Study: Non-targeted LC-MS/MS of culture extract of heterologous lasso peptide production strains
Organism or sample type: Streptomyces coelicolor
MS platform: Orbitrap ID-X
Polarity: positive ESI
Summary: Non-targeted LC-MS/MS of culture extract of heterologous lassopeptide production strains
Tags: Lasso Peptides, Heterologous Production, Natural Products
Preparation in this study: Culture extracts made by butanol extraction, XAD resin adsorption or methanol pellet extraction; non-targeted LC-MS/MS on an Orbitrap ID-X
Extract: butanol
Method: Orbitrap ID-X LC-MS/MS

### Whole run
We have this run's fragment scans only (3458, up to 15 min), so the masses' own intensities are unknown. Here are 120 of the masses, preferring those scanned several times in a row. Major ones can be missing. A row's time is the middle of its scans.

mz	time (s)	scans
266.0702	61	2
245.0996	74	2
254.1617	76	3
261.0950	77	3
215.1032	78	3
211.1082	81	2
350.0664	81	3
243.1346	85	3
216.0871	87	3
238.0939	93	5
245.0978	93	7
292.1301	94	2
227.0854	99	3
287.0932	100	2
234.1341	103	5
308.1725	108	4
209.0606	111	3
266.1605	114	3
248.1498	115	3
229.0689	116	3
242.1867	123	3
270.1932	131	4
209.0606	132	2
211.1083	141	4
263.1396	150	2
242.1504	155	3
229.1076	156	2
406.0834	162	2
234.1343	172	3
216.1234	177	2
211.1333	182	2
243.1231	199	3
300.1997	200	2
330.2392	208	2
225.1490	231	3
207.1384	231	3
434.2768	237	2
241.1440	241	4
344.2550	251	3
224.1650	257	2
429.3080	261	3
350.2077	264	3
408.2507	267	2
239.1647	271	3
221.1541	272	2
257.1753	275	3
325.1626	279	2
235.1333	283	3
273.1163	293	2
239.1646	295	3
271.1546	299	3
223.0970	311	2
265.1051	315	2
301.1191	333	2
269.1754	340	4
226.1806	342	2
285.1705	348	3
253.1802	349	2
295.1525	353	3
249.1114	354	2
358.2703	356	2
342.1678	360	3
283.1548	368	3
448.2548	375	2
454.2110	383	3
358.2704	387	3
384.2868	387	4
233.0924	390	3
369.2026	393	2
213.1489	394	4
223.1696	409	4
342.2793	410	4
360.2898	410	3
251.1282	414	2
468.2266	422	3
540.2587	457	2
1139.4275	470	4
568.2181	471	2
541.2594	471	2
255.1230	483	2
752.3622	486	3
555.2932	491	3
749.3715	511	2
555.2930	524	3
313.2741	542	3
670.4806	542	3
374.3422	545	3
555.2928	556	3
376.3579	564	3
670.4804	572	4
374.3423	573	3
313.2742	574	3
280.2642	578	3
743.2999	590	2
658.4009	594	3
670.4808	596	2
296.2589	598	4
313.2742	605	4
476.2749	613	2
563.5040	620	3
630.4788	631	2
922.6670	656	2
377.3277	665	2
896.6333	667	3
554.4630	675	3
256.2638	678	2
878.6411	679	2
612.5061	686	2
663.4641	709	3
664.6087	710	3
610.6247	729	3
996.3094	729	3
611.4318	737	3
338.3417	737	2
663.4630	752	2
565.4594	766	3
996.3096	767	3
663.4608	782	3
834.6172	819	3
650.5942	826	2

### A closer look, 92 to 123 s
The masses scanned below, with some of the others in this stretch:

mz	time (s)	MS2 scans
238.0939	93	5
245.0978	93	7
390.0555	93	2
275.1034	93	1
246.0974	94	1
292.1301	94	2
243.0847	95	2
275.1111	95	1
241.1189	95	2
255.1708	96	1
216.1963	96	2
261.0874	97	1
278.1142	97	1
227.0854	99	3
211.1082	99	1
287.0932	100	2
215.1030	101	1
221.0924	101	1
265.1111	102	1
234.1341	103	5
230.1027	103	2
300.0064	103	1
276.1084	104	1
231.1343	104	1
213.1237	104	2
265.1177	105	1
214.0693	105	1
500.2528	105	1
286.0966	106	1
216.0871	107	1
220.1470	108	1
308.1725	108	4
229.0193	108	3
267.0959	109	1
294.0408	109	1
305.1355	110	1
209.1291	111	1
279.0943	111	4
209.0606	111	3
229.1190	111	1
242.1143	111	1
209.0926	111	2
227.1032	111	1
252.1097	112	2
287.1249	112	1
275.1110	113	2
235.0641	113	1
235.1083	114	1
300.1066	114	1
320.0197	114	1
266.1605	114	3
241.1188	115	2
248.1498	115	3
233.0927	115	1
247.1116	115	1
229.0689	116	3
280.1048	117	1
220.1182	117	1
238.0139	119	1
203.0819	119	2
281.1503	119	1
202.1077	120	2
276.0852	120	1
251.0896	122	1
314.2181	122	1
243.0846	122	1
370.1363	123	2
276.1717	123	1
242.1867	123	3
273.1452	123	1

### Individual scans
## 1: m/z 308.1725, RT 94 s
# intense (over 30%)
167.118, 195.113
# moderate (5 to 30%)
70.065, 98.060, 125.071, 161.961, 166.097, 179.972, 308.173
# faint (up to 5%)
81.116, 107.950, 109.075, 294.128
Likely formula C14H21N5O3 ([M+H]+, ion C14H22N5O3+).
Assigned peaks: 308.173: C14H22N5O3+ (precursor); 195.113: C10H15N2O2+; 167.118: C9H15N2O+; 166.097: C8H12N3O+; 125.071: C6H9N2O+; 98.060: C5H8NO+; 70.065: C4H8N+

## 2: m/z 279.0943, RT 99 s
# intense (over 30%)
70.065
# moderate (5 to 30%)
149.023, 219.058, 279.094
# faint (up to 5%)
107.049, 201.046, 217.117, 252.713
Fragments with one fitting formula: 70.065 C4H8N+. Possible markers: 70.065 (proline immonium). Tentative formulas, best first: C8H15N4O7+, score 0.12.

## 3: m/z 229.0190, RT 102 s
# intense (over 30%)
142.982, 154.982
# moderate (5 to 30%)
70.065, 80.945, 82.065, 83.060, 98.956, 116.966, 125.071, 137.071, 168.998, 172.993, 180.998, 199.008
Mass differences fit CH2O to 199.008, C2H4O2 to 168.998.

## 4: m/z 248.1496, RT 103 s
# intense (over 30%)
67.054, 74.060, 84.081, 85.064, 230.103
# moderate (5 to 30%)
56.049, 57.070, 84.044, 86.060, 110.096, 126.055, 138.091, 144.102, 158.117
Likely formula C11H21NO5 ([M+H]+, ion C11H22NO5+). Likely class: Carboxylic acids and derivatives.
Assigned peaks: 158.117: C8H16NO2+ (C3H6O3 lost); 144.102: C7H14NO2+; 138.091: C8H12NO+; 126.055: C6H8NO2+; 110.096: C7H12N+; 86.060: C4H8NO+; 85.064: C5H9O+; 84.081: C5H10N+; 84.044: C4H6NO+; 74.060: C3H8NO+; 67.054: C5H7+; 57.070: C4H9+; 56.049: C3H6N+

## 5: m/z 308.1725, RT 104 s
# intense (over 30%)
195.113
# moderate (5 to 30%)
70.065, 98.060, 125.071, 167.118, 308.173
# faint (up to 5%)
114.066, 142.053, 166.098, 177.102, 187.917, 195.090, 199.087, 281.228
Likely formula C14H21N5O3 ([M+H]+, ion C14H22N5O3+).
Assigned peaks: 308.173: C14H22N5O3+ (precursor); 195.113: C10H15N2O2+; 167.118: C9H15N2O+; 166.098: C8H12N3O+; 125.071: C6H9N2O+; 98.060: C5H8NO+; 70.065: C4H8N+

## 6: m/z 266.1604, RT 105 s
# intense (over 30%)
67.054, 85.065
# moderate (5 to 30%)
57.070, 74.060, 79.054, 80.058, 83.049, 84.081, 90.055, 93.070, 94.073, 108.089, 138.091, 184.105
The ion is C11H24NO6+. Another ion of the same compound would help confirm this.
Assigned peaks: 138.091: C8H12NO+; 93.070: C7H9+; 90.055: C3H8NO2+; 85.065: C5H9O+; 84.081: C5H10N+; 83.049: C5H7O+; 79.054: C6H7+; 74.060: C3H8NO+; 67.054: C5H7+; 57.070: C4H9+

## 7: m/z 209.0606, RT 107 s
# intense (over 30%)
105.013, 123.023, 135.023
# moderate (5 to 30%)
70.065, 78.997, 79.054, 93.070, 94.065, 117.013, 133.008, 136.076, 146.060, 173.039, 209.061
Reads as calcium adduct ion (CaC8H13N2O2+).

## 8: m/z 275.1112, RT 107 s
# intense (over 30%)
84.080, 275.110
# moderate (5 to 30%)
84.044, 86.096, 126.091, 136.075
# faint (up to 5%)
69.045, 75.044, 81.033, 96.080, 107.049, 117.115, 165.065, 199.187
Fragments with one fitting formula: 107.049 C7H7O+, 86.096 C5H12N+, 84.080 C5H10N+, 84.044 C4H6NO+, 75.044 C3H7O2+. Possible markers: 86.096 (leucine or isoleucine immonium), 84.080 (lysine or pipecolate immonium), 84.044 (glutamate or glutamine fragment).

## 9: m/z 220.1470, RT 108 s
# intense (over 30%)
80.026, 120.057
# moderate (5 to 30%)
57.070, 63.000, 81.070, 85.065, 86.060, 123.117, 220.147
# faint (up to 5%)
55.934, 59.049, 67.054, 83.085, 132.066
Likely formula C11H22ClNO ([M+H]+, ion C11H23ClNO+). Likely class: Piperidines.
Ranked candidates for C11H22ClNO [M+H]+: CC1(C)CC(O)CC(C)(C)N1CCCl (in silico) 0.18; something else 0.82
Assigned peaks: 220.147: C11H23ClNO+ (precursor); 123.117: C9H15+; 120.057: C5H11ClN+; 86.060: C4H8NO+; 85.065: C5H9O+; 81.070: C6H9+; 80.026: C2H7ClN+; 63.000: C2H4Cl+; 57.070: C4H9+

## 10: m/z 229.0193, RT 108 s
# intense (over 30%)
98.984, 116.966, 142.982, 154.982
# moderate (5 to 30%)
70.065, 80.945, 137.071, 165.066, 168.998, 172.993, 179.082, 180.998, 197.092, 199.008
Mass differences fit CH2O to 199.008, C2H4O2 to 168.998.

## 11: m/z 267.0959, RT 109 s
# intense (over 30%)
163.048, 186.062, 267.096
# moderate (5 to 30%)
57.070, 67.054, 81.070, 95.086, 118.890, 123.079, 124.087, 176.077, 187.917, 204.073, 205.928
Likely formula C10H16N2O5 ([M+Na]+, ion C10H16N2NaO5+). Another ion of the same compound would help confirm this.
Assigned peaks: 267.096: C10H16N2NaO5+ (precursor); 163.048: C6H8N2NaO2+; 95.086: C7H11+; 81.070: C6H9+; 67.054: C5H7+; 57.070: C4H9+

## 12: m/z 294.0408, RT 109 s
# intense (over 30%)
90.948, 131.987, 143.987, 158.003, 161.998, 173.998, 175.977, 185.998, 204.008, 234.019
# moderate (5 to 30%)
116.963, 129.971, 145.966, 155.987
Likely inorganic or metal-containing ion.

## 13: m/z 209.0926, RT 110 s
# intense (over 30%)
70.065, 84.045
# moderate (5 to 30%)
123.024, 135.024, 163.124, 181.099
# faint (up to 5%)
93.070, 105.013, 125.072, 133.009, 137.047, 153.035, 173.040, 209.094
Likely Kynurenine, Nc1ccccc1C(=O)CC(N)C(=O)O (C10H12N2O3, [M+H]+). This scan alone may not settle the call.
Ranked candidates for C10H12N2O3 [M+H]+: Kynurenine, Nc1ccccc1C(=O)CC(N)C(=O)O 0.78; something else 0.22
Assigned peaks: 209.094: C10H13N2O3+ (precursor); 125.072: C6H9N2O+ (C4H4O2 lost); 84.045: C4H6NO+; 70.065: C4H8N+

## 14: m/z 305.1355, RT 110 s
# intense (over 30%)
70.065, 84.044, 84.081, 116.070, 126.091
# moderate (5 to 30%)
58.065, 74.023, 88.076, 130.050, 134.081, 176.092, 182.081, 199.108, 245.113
Likely formula C12H20N2O7 ([M+H]+, ion C12H21N2O7+). Likely class: Carboxylic acids and derivatives.
Assigned peaks: 245.113: C10H17N2O5+ (C2H4O2 lost); 199.108: C9H15N2O3+; 182.081: C9H12NO3+; 176.092: C7H14NO4+; 134.081: C5H12NO3+; 130.050: C5H8NO3+; 126.091: C7H12NO+; 116.070: C5H10NO2+; 88.076: C4H10NO+; 84.081: C5H10N+; 84.044: C4H6NO+; 74.023: C2H4NO2+; 70.065: C4H8N+; 58.065: C3H8N+

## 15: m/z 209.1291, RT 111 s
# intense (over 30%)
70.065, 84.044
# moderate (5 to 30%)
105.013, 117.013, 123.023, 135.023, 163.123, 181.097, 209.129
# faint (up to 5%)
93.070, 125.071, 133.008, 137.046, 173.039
The ion is C11H17N2O2+.
Assigned peaks: 209.129: C11H17N2O2+ (precursor); 181.097: C9H13N2O2+ (C2H4 lost); 163.123: C10H15N2+ (CH2O2 lost); 125.071: C6H9N2O+ (C5H8O lost); 84.044: C4H6NO+; 70.065: C4H8N+

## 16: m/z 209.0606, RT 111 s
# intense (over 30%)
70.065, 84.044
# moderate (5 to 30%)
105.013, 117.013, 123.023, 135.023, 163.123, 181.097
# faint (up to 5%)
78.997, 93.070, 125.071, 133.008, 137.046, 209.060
Fragments with one fitting formula: 84.044 C4H6NO+, 70.065 C4H8N+. Possible markers: 84.044 (glutamate or glutamine fragment), 70.065 (proline immonium).

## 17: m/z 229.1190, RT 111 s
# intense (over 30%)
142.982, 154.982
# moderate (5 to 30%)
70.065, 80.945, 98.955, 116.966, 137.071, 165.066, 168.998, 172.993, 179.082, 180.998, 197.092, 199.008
The ion is C10H17N2O4+. This scan alone may not settle the call. Much of the strong signal is not assigned to this ion.

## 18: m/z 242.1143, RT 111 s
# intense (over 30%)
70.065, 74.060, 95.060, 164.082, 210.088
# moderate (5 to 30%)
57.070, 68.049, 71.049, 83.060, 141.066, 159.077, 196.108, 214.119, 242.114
Likely formula C10H15N3O4 ([M+H]+, ion C10H16N3O4+). Likely class: Carboxylic acids and derivatives.
Ranked candidates for C10H15N3O4 [M+H]+: COCC(NC(=O)C1CCCN1C#N)C(=O)O (in silico) 0.08; 2-imino-3-methylene-5-(carboxy-threoninyl)pyrrolidine, C=C1CC(C(=O)NC(C(=O)O)C(C)O)NC1=N 0.04; something else 0.88
Assigned peaks: 242.114: C10H16N3O4+ (precursor); 214.119: C9H16N3O3+ (CO lost); 210.088: C9H12N3O3+ (CH4O lost); 196.108: C9H14N3O2+ (CH2O2 lost); 164.082: C8H10N3O+ (C2H6O3 lost); 159.077: C6H11N2O3+ (C4H5NO lost); 141.066: C6H9N2O2+; 95.060: C5H7N2+; 83.060: C4H7N2+; 74.060: C3H8NO+; 71.049: C4H7O+; 70.065: C4H8N+; 68.049: C4H6N+; 57.070: C4H9+

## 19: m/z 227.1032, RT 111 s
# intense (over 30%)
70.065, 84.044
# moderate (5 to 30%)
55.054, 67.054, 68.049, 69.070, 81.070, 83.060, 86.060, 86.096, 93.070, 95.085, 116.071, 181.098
Likely formula C10H14N2O4 ([M+H]+, ion C10H15N2O4+). Likely class: Carboxylic acids and derivatives.
Ranked candidates for C10H14N2O4 [M+H]+: Cyclo(Pro-Glu), O=C(O)CCC1NC(=O)C2CCCN2C1=O 0.15; something else 0.85
Assigned peaks: 181.098: C9H13N2O2+ (CH2O2 lost); 116.071: C5H10NO2+; 95.085: C7H11+; 93.070: C7H9+; 86.096: C5H12N+; 86.060: C4H8NO+; 84.044: C4H6NO+; 83.060: C4H7N2+; 81.070: C6H9+; 70.065: C4H8N+; 69.070: C5H9+; 68.049: C4H6N+; 67.054: C5H7+; 55.054: C4H7+

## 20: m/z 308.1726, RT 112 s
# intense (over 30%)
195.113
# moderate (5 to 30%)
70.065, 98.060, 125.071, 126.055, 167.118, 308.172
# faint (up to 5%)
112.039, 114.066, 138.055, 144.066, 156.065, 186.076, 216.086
Likely formula C14H21N5O3 ([M+H]+, ion C14H22N5O3+). This scan alone may not settle the call.
Assigned peaks: 308.172: C14H22N5O3+ (precursor); 195.113: C10H15N2O2+; 167.118: C9H15N2O+; 126.055: C6H8NO2+; 125.071: C6H9N2O+; 114.066: C4H8N3O+; 98.060: C5H8NO+; 70.065: C4H8N+

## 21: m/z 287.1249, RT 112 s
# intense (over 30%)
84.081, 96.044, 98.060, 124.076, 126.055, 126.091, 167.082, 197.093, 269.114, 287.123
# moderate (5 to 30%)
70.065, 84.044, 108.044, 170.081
Ion formula probably C12H19N2O6+. Another ion of the same compound would help confirm this.
Assigned peaks: 287.123: C12H19N2O6+ (precursor); 197.093: C9H13N2O3+ (C3H6O3 lost); 170.081: C8H12NO3+; 167.082: C8H11N2O2+; 126.091: C7H12NO+; 126.055: C6H8NO2+; 124.076: C7H10NO+; 108.044: C6H6NO+; 98.060: C5H8NO+; 96.044: C5H6NO+; 84.081: C5H10N+; 84.044: C4H6NO+; 70.065: C4H8N+

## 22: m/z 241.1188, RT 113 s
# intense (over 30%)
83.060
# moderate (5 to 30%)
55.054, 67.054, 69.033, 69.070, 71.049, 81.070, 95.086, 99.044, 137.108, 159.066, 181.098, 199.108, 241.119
Ion formula probably C11H17N2O4+.
Assigned peaks: 241.119: C11H17N2O4+ (precursor); 199.108: C9H15N2O3+ (C2H2O lost); 181.098: C9H13N2O2+ (C2H4O2 lost); 159.066: C7H11O4+ (C4H6N2 lost); 137.108: C8H13N2+; 99.044: C5H7O2+; 95.086: C7H11+; 83.060: C4H7N2+; 81.070: C6H9+; 71.049: C4H7O+; 69.070: C5H9+; 69.033: C4H5O+; 67.054: C5H7+; 55.054: C4H7+

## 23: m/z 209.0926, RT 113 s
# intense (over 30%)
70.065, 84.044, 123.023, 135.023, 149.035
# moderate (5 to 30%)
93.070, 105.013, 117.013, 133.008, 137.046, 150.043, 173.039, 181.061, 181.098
Appears at about the same time as scan 19, and the two masses fit one molecule, C10H14N2O4, as [M+H]+ there and [M+H-H2O]+ here. The ion is then C10H13N2O3+.
Assigned peaks: 181.098: C9H13N2O2+ (CO lost); 181.061: C8H9N2O3+ (C2H4 lost); 149.035: C7H5N2O2+ (C3H8O lost); 93.070: C7H9+; 84.044: C4H6NO+; 70.065: C4H8N+

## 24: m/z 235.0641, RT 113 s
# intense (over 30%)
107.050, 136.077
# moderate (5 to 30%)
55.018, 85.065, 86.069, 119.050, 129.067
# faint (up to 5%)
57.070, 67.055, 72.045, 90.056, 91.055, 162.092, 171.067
Fragments with one fitting formula: 107.050 C7H7O+, 85.065 C5H9O+, 55.018 C3H3O+.

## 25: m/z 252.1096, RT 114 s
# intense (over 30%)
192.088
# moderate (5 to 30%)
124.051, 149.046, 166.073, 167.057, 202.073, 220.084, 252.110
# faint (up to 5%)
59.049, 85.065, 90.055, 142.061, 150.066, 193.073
Likely formula C10H13N5O3 ([M+H]+, ion C10H14N5O3+).
Assigned peaks: 252.110: C10H14N5O3+ (precursor); 220.084: C9H10N5O2+ (CH4O lost); 202.073: C9H8N5O+; 192.088: C8H10N5O+ (C2H4O2 lost); 167.057: C6H7N4O2+ (C4H7NO lost); 166.073: C6H8N5O+ (C4H6O2 lost); 149.046: C6H5N4O+; 124.051: C5H6N3O+; 85.065: C5H9O+

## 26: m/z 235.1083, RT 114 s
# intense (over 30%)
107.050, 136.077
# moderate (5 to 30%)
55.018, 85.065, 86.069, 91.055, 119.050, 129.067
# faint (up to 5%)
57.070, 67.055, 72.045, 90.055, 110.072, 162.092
[M+H]+ of C12H14N2O3; a weak lead is cyclo(L-Tyr-Ala), CC1NC(=O)C(Cc2ccc(O)cc2)NC1=O or something close to it. Likely class: Carboxylic acids and derivatives.
Assigned peaks: 136.077: C8H10NO+ (C4H5NO2 lost); 129.067: C5H9N2O2+; 119.050: C8H7O+; 107.050: C7H7O+; 91.055: C7H7+; 85.065: C5H9O+; 72.045: C3H6NO+; 55.018: C3H3O+

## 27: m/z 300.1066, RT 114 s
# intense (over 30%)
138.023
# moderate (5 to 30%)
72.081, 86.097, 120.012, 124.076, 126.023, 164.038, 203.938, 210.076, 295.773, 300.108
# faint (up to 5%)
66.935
Fragments with one fitting formula: 124.076 C7H10NO+, 86.097 C5H12N+, 72.081 C4H10N+.

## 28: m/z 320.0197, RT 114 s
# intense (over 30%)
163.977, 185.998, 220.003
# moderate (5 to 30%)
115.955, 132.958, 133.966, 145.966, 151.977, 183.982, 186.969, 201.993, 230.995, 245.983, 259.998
Likely inorganic or metal-containing ion.

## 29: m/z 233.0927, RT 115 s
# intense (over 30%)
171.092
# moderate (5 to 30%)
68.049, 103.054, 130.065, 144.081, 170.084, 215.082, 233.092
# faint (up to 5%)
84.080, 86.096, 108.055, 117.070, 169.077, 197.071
Likely formula C12H12N2O3 ([M+H]+, ion C12H13N2O3+).
Assigned peaks: 233.092: C12H13N2O3+ (precursor); 215.082: C12H11N2O2+ (H2O lost); 171.092: C11H11N2+ (CH2O3 lost); 144.081: C10H10N+ (C2H3NO3 lost); 130.065: C9H8N+; 103.054: C8H7+; 68.049: C4H6N+

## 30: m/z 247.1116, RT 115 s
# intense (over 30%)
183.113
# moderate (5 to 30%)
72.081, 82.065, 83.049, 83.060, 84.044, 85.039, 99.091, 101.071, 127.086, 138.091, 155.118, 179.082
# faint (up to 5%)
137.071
Likely formula C10H18N2O3S ([M+H]+, ion C10H19N2O3S+). Likely class: Carboxylic acids and derivatives.
Assigned peaks: 183.113: C9H15N2O2+ (CH4OS lost); 179.082: C9H11N2O2+; 155.118: C8H15N2O+ (C2H4O2S lost); 138.091: C8H12NO+; 137.071: C7H9N2O+; 127.086: C6H11N2O+; 101.071: C4H9N2O+; 99.091: C5H11N2+; 85.039: C3H5N2O+; 84.044: C4H6NO+; 83.060: C4H7N2+; 83.049: C5H7O+; 82.065: C5H8N+; 72.081: C4H10N+

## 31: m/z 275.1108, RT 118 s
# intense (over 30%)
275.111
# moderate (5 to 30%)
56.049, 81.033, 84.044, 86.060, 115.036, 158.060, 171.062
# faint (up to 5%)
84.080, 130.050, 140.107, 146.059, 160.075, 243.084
Mass differences fit CH4O to 243.084. Fragments with one fitting formula: 130.050 C5H8NO3+, 86.060 C4H8NO+, 84.080 C5H10N+, 84.044 C4H6NO+, 56.049 C3H6N+. Possible markers: 84.080 (lysine or pipecolate immonium), 84.044 (glutamate or glutamine fragment).

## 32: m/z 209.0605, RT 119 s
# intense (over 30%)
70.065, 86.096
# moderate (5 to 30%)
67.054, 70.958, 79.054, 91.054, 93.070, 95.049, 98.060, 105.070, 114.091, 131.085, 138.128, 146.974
Fragments with one fitting formula: 131.085 C10H11+, 114.091 C6H12NO+, 98.060 C5H8NO+, 86.096 C5H12N+, 70.065 C4H8N+, 67.054 C5H7+. Possible markers: 86.096 (leucine or isoleucine immonium), 70.065 (proline immonium).

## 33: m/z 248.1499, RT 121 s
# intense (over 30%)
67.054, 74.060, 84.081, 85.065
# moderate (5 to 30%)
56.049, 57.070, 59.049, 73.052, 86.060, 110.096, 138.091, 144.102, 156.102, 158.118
Likely formula C11H21NO5 ([M+H]+, ion C11H22NO5+). Likely class: Carboxylic acids and derivatives.
Assigned peaks: 158.118: C8H16NO2+ (C3H6O3 lost); 156.102: C8H14NO2+ (C3H8O3 lost); 144.102: C7H14NO2+; 138.091: C8H12NO+; 110.096: C7H12N+; 86.060: C4H8NO+; 85.065: C5H9O+; 84.081: C5H10N+; 74.060: C3H8NO+; 67.054: C5H7+; 59.049: C3H7O+; 57.070: C4H9+; 56.049: C3H6N+

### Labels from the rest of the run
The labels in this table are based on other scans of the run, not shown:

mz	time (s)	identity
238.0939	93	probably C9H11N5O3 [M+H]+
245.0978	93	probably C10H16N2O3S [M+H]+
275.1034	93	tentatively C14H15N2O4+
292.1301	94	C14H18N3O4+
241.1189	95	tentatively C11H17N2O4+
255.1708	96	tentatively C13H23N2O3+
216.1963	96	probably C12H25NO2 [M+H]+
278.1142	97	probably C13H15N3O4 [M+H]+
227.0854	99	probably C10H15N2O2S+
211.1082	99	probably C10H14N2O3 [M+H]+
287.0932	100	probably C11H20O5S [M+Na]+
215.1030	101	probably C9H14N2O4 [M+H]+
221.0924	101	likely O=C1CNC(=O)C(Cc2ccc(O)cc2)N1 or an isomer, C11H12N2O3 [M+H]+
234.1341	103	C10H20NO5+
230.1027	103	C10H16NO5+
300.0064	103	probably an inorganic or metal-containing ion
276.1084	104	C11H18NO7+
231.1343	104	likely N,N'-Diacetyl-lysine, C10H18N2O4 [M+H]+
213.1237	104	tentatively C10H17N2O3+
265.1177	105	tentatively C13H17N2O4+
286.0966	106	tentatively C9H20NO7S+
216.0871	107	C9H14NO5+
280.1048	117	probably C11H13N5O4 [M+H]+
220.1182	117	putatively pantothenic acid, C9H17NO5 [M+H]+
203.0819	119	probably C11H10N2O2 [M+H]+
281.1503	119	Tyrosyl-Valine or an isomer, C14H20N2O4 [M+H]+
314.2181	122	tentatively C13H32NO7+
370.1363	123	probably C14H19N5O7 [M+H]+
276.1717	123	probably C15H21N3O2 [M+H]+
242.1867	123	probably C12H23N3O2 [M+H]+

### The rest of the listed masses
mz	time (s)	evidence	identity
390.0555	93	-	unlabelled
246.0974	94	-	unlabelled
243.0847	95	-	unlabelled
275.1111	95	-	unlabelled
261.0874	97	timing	probably [M+H-NH3]+ of the molecule that gives 278.1142 (C13H15N3O4)
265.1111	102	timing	probably [M+H]+ of the molecule that gives 287.0932 (C11H20O5S)
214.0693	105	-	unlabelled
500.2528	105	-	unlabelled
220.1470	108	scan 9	probably C11H22ClNO [M+H]+
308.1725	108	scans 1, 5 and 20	probably C14H21N5O3 [M+H]+
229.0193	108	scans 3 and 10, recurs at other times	unlabelled (perhaps background, or a peak's tail)
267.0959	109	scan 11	probably C10H16N2O5 [M+Na]+
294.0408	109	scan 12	probably an inorganic or metal-containing ion
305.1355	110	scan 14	probably C12H20N2O7 [M+H]+
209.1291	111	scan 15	C11H17N2O2+
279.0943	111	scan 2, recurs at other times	unlabelled (perhaps background, or a peak's tail)
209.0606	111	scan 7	probably a calcium adduct ion
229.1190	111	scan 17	probably C10H17N2O4+ (the spectrum may be mixed)
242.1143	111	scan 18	probably C10H15N3O4 [M+H]+
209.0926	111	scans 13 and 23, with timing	likely Kynurenine, C10H12N2O3 [M+H]+, though it may just be [M+H-H2O]+ of the molecule that gives 227.1032 (C10H14N2O4)
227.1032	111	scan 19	probably C10H14N2O4 [M+H]+
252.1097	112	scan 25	probably C10H13N5O3 [M+H]+
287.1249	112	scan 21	tentatively C12H19N2O6+
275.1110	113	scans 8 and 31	unlabelled
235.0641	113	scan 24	unlabelled
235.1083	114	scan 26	tentatively cyclo(L-Tyr-Ala) or an isomer, C12H14N2O3 [M+H]+
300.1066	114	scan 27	unlabelled
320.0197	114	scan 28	probably an inorganic or metal-containing ion
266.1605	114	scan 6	probably C11H24NO6+
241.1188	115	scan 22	tentatively C11H17N2O4+
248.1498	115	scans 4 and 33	probably C11H21NO5 [M+H]+
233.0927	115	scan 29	probably C12H12N2O3 [M+H]+
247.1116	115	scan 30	probably C10H18N2O3S [M+H]+
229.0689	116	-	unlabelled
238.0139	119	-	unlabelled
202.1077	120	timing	probably [M+H-H2O]+ of the molecule that gives 220.1182 (putatively pantothenic acid)
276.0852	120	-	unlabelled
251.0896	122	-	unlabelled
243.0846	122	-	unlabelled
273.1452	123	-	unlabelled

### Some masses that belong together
- At 97 s, 2 masses probably come from one molecule, C13H15N3O4: 278.1142 [M+H]+ and 261.0874 [M+H-NH3]+.
- At 100 s, 2 masses probably come from one molecule, C11H20O5S: 287.0932 [M+Na]+ and 265.1111 [M+H]+.
- At 117 s, 2 masses probably come from one molecule, putatively pantothenic acid (C9H17NO5): 220.1182 [M+H]+ and 202.1077 [M+H-H2O]+.